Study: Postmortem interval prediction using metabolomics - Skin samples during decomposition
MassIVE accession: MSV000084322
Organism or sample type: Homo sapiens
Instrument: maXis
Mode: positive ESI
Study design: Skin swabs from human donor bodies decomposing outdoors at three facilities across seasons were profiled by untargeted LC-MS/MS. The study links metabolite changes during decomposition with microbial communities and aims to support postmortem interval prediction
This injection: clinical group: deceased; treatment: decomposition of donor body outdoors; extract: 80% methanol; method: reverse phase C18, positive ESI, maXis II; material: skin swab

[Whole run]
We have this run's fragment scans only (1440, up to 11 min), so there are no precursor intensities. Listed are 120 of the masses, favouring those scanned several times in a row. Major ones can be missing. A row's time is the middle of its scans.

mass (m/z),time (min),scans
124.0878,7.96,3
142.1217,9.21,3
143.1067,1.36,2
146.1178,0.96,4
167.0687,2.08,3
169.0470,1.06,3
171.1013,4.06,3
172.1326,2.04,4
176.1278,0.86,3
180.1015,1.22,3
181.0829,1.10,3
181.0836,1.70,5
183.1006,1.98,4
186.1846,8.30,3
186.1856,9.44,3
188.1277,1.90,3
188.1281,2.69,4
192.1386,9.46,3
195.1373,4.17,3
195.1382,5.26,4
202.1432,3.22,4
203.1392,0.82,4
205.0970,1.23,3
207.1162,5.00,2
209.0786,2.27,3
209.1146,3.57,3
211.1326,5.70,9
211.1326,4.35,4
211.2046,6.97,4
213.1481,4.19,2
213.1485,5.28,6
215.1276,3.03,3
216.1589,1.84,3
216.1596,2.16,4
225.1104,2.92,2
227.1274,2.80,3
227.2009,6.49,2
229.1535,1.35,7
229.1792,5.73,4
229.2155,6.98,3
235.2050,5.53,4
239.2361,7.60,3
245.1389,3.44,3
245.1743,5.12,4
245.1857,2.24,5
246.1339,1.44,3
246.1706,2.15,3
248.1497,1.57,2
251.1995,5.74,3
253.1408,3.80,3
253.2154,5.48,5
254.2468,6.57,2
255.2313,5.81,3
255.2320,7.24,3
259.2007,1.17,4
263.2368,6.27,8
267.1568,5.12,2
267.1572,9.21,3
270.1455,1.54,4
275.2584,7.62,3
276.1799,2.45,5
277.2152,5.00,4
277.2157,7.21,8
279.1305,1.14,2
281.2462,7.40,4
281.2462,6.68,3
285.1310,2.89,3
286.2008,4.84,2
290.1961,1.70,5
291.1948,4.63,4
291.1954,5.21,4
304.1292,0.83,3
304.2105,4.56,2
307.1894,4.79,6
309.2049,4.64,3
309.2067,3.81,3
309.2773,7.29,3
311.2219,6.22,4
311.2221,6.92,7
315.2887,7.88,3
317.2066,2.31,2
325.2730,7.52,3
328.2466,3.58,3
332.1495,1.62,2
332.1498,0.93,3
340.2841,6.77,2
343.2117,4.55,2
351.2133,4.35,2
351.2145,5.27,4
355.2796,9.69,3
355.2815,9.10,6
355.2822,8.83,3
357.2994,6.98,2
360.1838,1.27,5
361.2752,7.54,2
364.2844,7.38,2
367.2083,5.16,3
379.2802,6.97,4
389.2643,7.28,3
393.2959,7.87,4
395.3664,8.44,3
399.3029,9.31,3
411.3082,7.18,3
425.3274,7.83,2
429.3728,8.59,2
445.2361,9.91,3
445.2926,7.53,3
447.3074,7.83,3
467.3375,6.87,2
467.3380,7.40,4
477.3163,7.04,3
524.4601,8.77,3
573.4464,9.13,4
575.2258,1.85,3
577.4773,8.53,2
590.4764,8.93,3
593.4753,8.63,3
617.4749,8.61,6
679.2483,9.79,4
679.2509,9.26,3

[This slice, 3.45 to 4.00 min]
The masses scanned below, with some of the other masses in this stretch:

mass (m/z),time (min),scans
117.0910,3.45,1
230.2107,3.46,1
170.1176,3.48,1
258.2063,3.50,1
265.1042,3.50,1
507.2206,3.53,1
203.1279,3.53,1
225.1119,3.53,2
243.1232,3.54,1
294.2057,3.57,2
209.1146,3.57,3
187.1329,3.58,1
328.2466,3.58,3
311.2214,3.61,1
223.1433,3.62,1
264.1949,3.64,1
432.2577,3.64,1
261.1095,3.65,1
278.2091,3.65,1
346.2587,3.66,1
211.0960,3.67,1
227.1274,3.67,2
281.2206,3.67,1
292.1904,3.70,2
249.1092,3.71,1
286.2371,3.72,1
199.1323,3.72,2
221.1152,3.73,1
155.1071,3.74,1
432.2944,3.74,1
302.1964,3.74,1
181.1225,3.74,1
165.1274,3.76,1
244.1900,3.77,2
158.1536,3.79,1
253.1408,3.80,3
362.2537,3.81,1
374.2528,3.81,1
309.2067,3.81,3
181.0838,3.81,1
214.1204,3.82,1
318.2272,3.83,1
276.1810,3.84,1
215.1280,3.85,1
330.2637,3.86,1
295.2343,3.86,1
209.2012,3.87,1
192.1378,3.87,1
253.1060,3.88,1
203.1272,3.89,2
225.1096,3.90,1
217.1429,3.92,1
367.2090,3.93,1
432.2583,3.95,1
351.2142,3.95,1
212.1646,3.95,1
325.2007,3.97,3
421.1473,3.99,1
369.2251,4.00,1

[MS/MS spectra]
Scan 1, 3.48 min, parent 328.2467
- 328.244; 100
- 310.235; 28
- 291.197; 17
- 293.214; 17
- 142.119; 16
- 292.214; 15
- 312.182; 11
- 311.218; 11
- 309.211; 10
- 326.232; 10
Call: Neutral losses: H2O to 310.235. Ranked ion formulas (unconfirmed): C18H34NO4+, score 0.70. Top candidate: [M+H]+ of C18H33NO4. Under C18H34NO4+: peaks explained: 310.235 C18H32NO3+, 293.214 C18H29O3+. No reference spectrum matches.

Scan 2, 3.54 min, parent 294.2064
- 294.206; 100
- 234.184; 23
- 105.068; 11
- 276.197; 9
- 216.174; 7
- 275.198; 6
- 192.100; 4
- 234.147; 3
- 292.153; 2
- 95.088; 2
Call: Neutral losses: H2O to 276.197, C2H4O2 to 234.184. Peaks explained: 276.197 C17H26NO2+, 234.184 C15H24NO+, 105.068 C8H9+. Best ion formula, uncertain: C17H28NO3+. (p = 0.78).
Structure candidates for C17H27NO3 [M+H]+, most likely first:
- CC(=O)CCC1C(C#N)C(C(C)C)CCC1(C)OC(C)=O, p=0.15
- CC(=O)NC1CCC2(C)CCC3C(C)C(=O)OC3C2C1C, p=0.05
- CC(=O)NC1CCC2(C)OC2CC(C)(C)C=CC(=O)C1C, p=0.04
- something else, p=0.76

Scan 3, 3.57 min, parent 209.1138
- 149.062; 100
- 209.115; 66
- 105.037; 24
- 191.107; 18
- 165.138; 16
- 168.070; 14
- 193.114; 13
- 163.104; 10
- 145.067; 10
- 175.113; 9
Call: Ion formula C10H18NaO3+; adduct and structure open. Another ion of the same compound would help confirm this. Some main peaks are unassigned, so the spectrum may be mixed.

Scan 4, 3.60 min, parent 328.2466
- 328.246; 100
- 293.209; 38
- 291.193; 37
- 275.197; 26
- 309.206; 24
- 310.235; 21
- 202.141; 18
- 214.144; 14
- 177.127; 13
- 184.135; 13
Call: Neutral losses: H2O to 310.235, H2O + NH3 to 293.209. Assigned ions: 310.235 C18H32NO3+, 293.209 C18H29O3+. Best ion formula, uncertain: C18H34NO4+.

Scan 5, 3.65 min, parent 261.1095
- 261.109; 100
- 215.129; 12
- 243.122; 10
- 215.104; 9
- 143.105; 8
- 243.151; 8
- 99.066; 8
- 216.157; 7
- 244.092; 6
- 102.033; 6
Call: Neutral losses: CH2O2 to 215.104. Ion formula C13H18NaO4+; adduct and structure open. Another ion of the same compound would help confirm this.

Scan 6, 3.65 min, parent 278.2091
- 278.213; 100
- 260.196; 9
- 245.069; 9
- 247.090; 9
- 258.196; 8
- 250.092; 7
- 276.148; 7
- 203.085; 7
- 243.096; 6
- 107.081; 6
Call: Best ion formula, uncertain: C17H28NO2+. A better scan would help confirm this.

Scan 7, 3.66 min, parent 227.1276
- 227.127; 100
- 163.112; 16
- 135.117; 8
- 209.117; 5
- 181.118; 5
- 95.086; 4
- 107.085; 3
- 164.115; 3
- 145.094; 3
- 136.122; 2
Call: Neutral losses: H2O to 209.117, CH2O2 + H2O to 163.112, C5H8O4 to 95.086. Likely formula C12H18O4 ([M+H]+, ion C12H19O4+). (p = 0.86)

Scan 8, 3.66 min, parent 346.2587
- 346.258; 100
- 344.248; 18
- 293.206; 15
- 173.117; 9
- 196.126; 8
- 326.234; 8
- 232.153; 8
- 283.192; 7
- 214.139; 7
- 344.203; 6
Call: Best ion formula, uncertain: C18H36NO5+. This spectrum alone may not be enough to confirm it.

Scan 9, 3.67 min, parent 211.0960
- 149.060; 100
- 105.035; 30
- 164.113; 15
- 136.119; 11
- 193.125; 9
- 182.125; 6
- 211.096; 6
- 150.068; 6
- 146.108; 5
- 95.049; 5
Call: Peaks explained: 149.060 C9H9O2+, 95.049 C6H7O+. Likely formula C11H14O4 ([M+H]+, ion C11H15O4+). (p = 0.80).
Structure candidates for C11H14O4 [M+H]+, most likely first:
- 2-(2-Hydroxyethoxy)ethyl benzoate, O=C(OCCOCCO)c1ccccc1, p=0.13
- something else, p=0.87

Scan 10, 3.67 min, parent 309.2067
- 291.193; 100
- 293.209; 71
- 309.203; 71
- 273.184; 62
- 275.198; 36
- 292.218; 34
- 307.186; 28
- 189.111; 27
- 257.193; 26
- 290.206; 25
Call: Fragments: 291.193 C18H27O3+, 273.184 C18H25O2+. Best ion formula, uncertain: C18H29O4+.

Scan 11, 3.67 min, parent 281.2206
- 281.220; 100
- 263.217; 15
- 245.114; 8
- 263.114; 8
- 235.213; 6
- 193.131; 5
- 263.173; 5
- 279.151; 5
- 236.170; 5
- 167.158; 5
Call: Best ion formula, uncertain: C16H29N2O2+. A better scan would help confirm this.

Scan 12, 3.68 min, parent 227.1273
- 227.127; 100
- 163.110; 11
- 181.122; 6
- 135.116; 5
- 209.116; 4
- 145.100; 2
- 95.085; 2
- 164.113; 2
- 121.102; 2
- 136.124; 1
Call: Neutral losses: CH2O2 to 181.122, C5H8O4 to 95.085. Likely formula C12H18O4 ([M+H]+, ion C12H19O4+). (p = 0.91)

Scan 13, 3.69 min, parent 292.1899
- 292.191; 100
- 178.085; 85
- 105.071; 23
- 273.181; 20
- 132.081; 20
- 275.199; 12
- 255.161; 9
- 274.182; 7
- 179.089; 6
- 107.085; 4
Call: Peaks explained: 178.085 C10H12NO2+, 132.081 C9H10N+, 107.085 C8H11+, 105.071 C8H9+. Likely formula C17H25NO3 ([M+H]+, ion C17H26NO3+). (p = 0.85).
Structure candidates for C17H25NO3 [M+H]+, most likely first:
- CCCCCC(=O)CC(NCCc1ccccc1)C(=O)O (in silico), p=0.18
- something else, p=0.82

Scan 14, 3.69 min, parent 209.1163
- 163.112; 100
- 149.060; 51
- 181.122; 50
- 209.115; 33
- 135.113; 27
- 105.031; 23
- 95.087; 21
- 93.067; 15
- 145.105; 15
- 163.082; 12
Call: Neutral losses: CO to 181.122, CH2O2 to 163.112. Assigned ions: 163.112 C11H15O+, 149.060 C9H9O2+. Likely formula C12H16O3 ([M+H]+, ion C12H17O3+). (p = 0.72)

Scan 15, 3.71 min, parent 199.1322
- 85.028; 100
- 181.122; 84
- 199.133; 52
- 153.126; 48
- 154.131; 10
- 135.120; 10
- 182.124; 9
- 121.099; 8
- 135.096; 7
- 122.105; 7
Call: Neutral losses: H2O to 181.122. Likely formula C11H18O3 ([M+H]+, ion C11H19O3+). A better scan would help confirm this. (p = 0.87).
Structure candidates for C11H18O3 [M+H]+, most likely first:
- 4-(4-methylcyclohexyl)-4-oxobutanoic acid, CC1CCC(C(=O)CCC(=O)O)CC1, p=0.12
- 2-hexyl-6-methyl-1,3-dioxin-4-one, CCCCCCC1OC(=O)C=C(C)O1, p=0.07
- CCCCCC(=O)CC1CCC(=O)O1 (in silico), p=0.03
- something else, p=0.78

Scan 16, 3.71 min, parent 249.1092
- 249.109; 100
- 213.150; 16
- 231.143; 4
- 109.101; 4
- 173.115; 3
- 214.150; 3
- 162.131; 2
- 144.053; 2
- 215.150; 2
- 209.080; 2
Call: Elutes with scan 7, and together they fit one molecule, C12H18O4, as [M+H]+ there and [M+Na]+ here. The ion is then C12H18NaO4+.

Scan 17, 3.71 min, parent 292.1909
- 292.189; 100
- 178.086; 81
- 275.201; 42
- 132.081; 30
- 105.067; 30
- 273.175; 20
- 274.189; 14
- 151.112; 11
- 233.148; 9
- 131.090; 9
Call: Likely formula C17H25NO3 ([M+H]+, ion C17H26NO3+). (p = 0.78)

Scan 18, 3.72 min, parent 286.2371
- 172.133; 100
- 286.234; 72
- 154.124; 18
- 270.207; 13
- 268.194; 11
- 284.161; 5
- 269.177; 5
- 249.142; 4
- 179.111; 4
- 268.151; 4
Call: Likely formula C16H31NO3 ([M+H]+, ion C16H32NO3+). (p = 0.73)

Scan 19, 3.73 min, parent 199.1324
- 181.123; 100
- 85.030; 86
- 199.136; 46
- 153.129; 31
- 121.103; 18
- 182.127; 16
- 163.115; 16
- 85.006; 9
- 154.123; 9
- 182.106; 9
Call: Neutral losses: H2O to 181.123. Ion formula C11H19O3+; adduct and structure open. A better scan would help confirm this. (p = 0.91)

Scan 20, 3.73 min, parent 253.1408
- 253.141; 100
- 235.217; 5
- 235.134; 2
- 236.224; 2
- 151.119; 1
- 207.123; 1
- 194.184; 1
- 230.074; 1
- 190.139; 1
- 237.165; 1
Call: Best ion formula, uncertain: C12H22NaO4+. Another ion of the same compound would help confirm this.

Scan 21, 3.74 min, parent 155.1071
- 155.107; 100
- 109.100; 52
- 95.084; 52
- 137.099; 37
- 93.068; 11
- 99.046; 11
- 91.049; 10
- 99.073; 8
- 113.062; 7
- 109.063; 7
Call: Neutral losses: C4H8 to 99.046. Likely formula C9H14O2 ([M+H]+, ion C9H15O2+). A better scan would help confirm this. (p = 0.89)

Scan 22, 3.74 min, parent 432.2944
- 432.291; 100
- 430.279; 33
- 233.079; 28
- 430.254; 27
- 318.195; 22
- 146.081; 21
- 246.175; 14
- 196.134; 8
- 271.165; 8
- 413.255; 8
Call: Low-mass fragments fit 146.081 C6H12NO3+. No formula scored well. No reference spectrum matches.

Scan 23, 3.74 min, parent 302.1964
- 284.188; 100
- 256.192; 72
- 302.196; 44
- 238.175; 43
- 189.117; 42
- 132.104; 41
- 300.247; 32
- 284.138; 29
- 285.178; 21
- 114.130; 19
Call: Neutral losses: H2O to 284.188, CH2O2 to 256.192. Best ion formula, uncertain: C15H28NO5+.

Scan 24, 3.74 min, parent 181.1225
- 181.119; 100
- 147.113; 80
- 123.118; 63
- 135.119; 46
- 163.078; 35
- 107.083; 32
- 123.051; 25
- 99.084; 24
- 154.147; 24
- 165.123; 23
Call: Neutral losses: CH2O2 to 135.119. Low-mass fragments fit 123.118 C9H15+. No formula scored well. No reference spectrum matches.

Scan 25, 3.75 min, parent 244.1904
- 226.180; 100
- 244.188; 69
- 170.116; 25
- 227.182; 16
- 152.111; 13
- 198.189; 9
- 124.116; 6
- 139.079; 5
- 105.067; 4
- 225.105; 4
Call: Neutral losses: H2O to 226.180. Best ion formula, uncertain: C13H26NO3+. A better scan would help confirm this. (p = 0.86)

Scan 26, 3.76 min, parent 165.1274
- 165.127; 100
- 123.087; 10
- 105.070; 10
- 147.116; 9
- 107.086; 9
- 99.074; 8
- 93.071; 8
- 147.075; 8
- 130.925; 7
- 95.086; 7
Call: Neutral losses: H2O to 147.116. Fragment formulas: 147.116 C11H15+, 107.086 C8H11+, 105.070 C8H9+, 95.086 C7H11+, 93.071 C7H9+. Likely formula C11H16O ([M+H]+, ion C11H17O+).

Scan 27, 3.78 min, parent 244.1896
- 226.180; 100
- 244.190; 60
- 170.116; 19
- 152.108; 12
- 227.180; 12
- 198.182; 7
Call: Neutral losses: H2O to 226.180. Best ion formula, uncertain: C13H26NO3+. A better scan would help confirm this. (p = 0.86)

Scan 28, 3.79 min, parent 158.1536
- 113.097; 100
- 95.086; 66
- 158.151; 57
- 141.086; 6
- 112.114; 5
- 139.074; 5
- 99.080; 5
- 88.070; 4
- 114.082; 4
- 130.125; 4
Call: Neutral losses: C2H7N to 113.097. Low-mass fragments fit 112.114 C7H14N+. Ranked ion formulas (unconfirmed): C9H20NO+, score 0.63. Top candidate: [M+H]+ of C9H19NO. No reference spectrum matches.

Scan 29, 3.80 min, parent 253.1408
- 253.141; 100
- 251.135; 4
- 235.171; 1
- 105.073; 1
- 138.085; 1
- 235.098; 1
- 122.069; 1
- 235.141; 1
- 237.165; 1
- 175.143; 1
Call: Best ion formula, uncertain: C12H22NaO4+. Another ion of the same compound would help confirm this.

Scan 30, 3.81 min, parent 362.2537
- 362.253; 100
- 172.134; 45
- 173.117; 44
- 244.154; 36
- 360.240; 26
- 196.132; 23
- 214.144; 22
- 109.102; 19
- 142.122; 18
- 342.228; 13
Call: Best ion formula, uncertain: C18H36NO6+. This spectrum alone may not be enough to confirm it. (p = 0.51)

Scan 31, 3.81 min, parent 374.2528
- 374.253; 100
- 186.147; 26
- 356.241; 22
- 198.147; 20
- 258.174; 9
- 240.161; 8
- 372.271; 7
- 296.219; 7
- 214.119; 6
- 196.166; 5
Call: Neutral losses: H2O to 356.241. No formula scored well. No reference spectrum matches.

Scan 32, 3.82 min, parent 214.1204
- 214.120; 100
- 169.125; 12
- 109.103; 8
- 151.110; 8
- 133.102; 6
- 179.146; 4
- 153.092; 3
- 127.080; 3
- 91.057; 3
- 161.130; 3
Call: Ion formula C12H17NNaO+; adduct and structure open. Another ion of the same compound would help confirm this.

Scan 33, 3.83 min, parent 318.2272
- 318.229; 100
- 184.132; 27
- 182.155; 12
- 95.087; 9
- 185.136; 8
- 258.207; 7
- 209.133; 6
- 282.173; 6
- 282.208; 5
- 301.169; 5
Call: Neutral losses: 2 H2O to 282.208, C2H4O2 to 258.207. Low-mass fragments fit 95.087 C7H11+. Ranked ion formulas (unconfirmed): C16H32NO5+, score 0.23. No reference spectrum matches.

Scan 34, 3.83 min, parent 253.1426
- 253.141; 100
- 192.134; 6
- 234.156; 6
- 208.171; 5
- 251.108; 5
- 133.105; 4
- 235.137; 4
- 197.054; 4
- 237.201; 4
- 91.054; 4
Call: Best ion formula, uncertain: C12H22NaO4+. Another ion of the same compound would help confirm this.

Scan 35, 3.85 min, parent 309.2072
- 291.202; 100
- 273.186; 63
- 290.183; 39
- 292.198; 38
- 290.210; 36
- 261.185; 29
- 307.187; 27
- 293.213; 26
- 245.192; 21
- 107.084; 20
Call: Neutral losses: 2 H2O to 273.186, CH2O2 + H2O to 245.192. Ion formula C18H29O4+; adduct and structure open. A better scan would help confirm this.

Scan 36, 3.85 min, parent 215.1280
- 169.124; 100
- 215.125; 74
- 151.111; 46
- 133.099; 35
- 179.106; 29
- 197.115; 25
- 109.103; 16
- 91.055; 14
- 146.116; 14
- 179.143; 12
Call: Neutral losses: 2 H2O to 179.106, CH2O2 to 169.124. Low-mass fragments fit 169.124 C10H17O2+. No formula scored well. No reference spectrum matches.

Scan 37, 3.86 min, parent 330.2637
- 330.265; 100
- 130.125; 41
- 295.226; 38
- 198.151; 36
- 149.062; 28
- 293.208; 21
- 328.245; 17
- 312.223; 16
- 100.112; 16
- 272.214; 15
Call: Neutral losses: H2O + NH3 to 295.226. Ion formula C18H36NO4+; adduct and structure open. A better scan would help confirm this.

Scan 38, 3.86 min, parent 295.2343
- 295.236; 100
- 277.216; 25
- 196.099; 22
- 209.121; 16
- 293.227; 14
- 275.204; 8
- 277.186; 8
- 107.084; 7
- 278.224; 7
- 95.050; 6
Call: No formula scored well. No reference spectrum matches.

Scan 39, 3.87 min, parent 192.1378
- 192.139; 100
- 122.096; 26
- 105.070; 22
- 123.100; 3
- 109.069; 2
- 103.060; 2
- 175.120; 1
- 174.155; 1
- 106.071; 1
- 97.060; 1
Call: Likely formula C12H17NO ([M+H]+, ion C12H18NO+). A better scan would help confirm this. (p = 0.92).
Structure candidates for C12H17NO [M+H]+, most likely first:
- N-Phenethylisobutyramide, CC(C)C(=O)NCCc1ccccc1, p=0.11
- C4 0 N-Acyl 2-phenylethylamine, CCCC(=O)NCCc1ccccc1, p=0.05
- something else, p=0.84

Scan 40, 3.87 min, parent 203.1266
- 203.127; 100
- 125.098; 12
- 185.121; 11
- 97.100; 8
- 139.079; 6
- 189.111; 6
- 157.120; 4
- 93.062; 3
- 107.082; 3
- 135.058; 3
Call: Neutral losses: CH2O2 to 157.120. Assigned product ions: 189.111 C9H17O4+, 125.098 C8H13O+, 97.100 C7H13+. Likely formula C10H18O4 ([M+H]+, ion C10H19O4+).

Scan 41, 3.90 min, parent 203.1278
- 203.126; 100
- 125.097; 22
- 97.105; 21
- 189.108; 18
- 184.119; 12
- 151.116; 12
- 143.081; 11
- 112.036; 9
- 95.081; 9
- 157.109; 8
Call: Ion formula C10H19O4+; adduct and structure open. A better scan would help confirm this.

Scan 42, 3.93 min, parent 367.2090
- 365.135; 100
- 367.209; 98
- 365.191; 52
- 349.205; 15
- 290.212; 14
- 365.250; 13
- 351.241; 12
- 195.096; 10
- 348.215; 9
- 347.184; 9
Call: Best ion formula, uncertain: C18H32NaO6+. This spectrum alone may not be enough to confirm it.

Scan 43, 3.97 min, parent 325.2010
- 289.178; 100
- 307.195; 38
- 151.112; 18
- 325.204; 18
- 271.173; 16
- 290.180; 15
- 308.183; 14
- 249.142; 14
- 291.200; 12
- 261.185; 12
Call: Neutral losses: 3 H2O to 271.173, CH2O2 + H2O to 261.185. Best ion formula, uncertain: C18H29O5+.

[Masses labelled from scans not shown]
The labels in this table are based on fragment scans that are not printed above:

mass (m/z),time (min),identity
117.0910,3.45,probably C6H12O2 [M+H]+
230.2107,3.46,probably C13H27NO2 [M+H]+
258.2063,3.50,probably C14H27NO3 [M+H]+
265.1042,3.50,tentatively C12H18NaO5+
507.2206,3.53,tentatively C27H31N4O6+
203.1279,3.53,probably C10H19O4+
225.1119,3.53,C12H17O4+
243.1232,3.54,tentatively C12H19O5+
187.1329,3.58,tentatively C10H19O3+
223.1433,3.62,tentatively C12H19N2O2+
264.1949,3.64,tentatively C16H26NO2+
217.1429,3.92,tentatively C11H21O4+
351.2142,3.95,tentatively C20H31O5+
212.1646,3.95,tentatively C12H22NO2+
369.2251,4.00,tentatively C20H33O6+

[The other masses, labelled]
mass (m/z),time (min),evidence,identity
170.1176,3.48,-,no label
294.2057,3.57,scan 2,tentatively C17H28NO3+
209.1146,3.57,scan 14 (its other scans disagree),probably C12H16O3 [M+H]+
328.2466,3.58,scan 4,tentatively C18H34NO4+
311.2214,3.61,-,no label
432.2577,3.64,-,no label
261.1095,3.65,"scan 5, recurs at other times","probably C13H18NaO4+ (perhaps background, or a peak's tail)"
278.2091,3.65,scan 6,tentatively C17H28NO2+
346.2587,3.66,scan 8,tentatively C18H36NO5+
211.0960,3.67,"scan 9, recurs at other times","probably C11H14O4 [M+H]+ (perhaps background, or a peak's tail)"
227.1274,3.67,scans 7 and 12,probably C12H18O4 [M+H]+
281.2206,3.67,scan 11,tentatively C16H29N2O2+
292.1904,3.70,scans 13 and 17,probably C17H25NO3 [M+H]+
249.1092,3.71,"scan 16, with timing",probably [M+Na]+ of the molecule that gives 227.1274 (C12H18O4)
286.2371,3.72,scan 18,probably C16H31NO3 [M+H]+
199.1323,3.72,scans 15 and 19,probably C11H18O3 [M+H]+
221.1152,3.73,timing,probably [M+Na]+ of the molecule that gives 199.1323 (C11H18O3)
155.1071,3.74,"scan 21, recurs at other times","probably C9H14O2 [M+H]+ (perhaps background, or a peak's tail)"
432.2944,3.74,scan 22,no label
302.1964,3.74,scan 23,tentatively C15H28NO5+
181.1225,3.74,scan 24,no label
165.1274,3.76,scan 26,probably C11H16O [M+H]+
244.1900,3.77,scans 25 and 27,tentatively C13H26NO3+
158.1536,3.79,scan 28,no label
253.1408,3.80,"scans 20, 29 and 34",tentatively C12H22NaO4+
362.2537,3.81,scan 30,tentatively C18H36NO6+
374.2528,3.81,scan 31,no label
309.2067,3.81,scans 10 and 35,tentatively C18H29O4+
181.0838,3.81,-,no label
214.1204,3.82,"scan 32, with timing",probably [M+Na]+ of the molecule that gives 192.1378 (C12H17NO)
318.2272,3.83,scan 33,no label
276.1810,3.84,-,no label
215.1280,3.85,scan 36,no label
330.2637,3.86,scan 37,probably C18H36NO4+
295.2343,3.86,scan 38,no label
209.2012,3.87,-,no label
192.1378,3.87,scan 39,probably C12H17NO [M+H]+
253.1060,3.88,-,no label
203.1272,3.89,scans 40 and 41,probably C10H18O4 [M+H]+
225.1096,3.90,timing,probably [M+Na]+ of the molecule that gives 203.1272 (C10H18O4)
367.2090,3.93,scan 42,tentatively C18H32NaO6+
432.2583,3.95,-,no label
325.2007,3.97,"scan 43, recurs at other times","tentatively C18H29O5+ (perhaps background, or a peak's tail)"
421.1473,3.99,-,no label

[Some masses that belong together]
- At 3.67 min, 2 masses probably come from one molecule, C12H18O4: 227.1274 [M+H]+ and 249.1092 [M+Na]+.
- At 3.72 min, 2 masses probably come from one molecule, C11H18O3: 199.1323 [M+H]+ and 221.1152 [M+Na]+.
- At 3.87 min, 2 masses probably come from one molecule, C12H17NO: 192.1378 [M+H]+ and 214.1204 [M+Na]+.
- At 3.89 min, 2 masses probably come from one molecule, C10H18O4: 203.1272 [M+H]+ and 225.1096 [M+Na]+.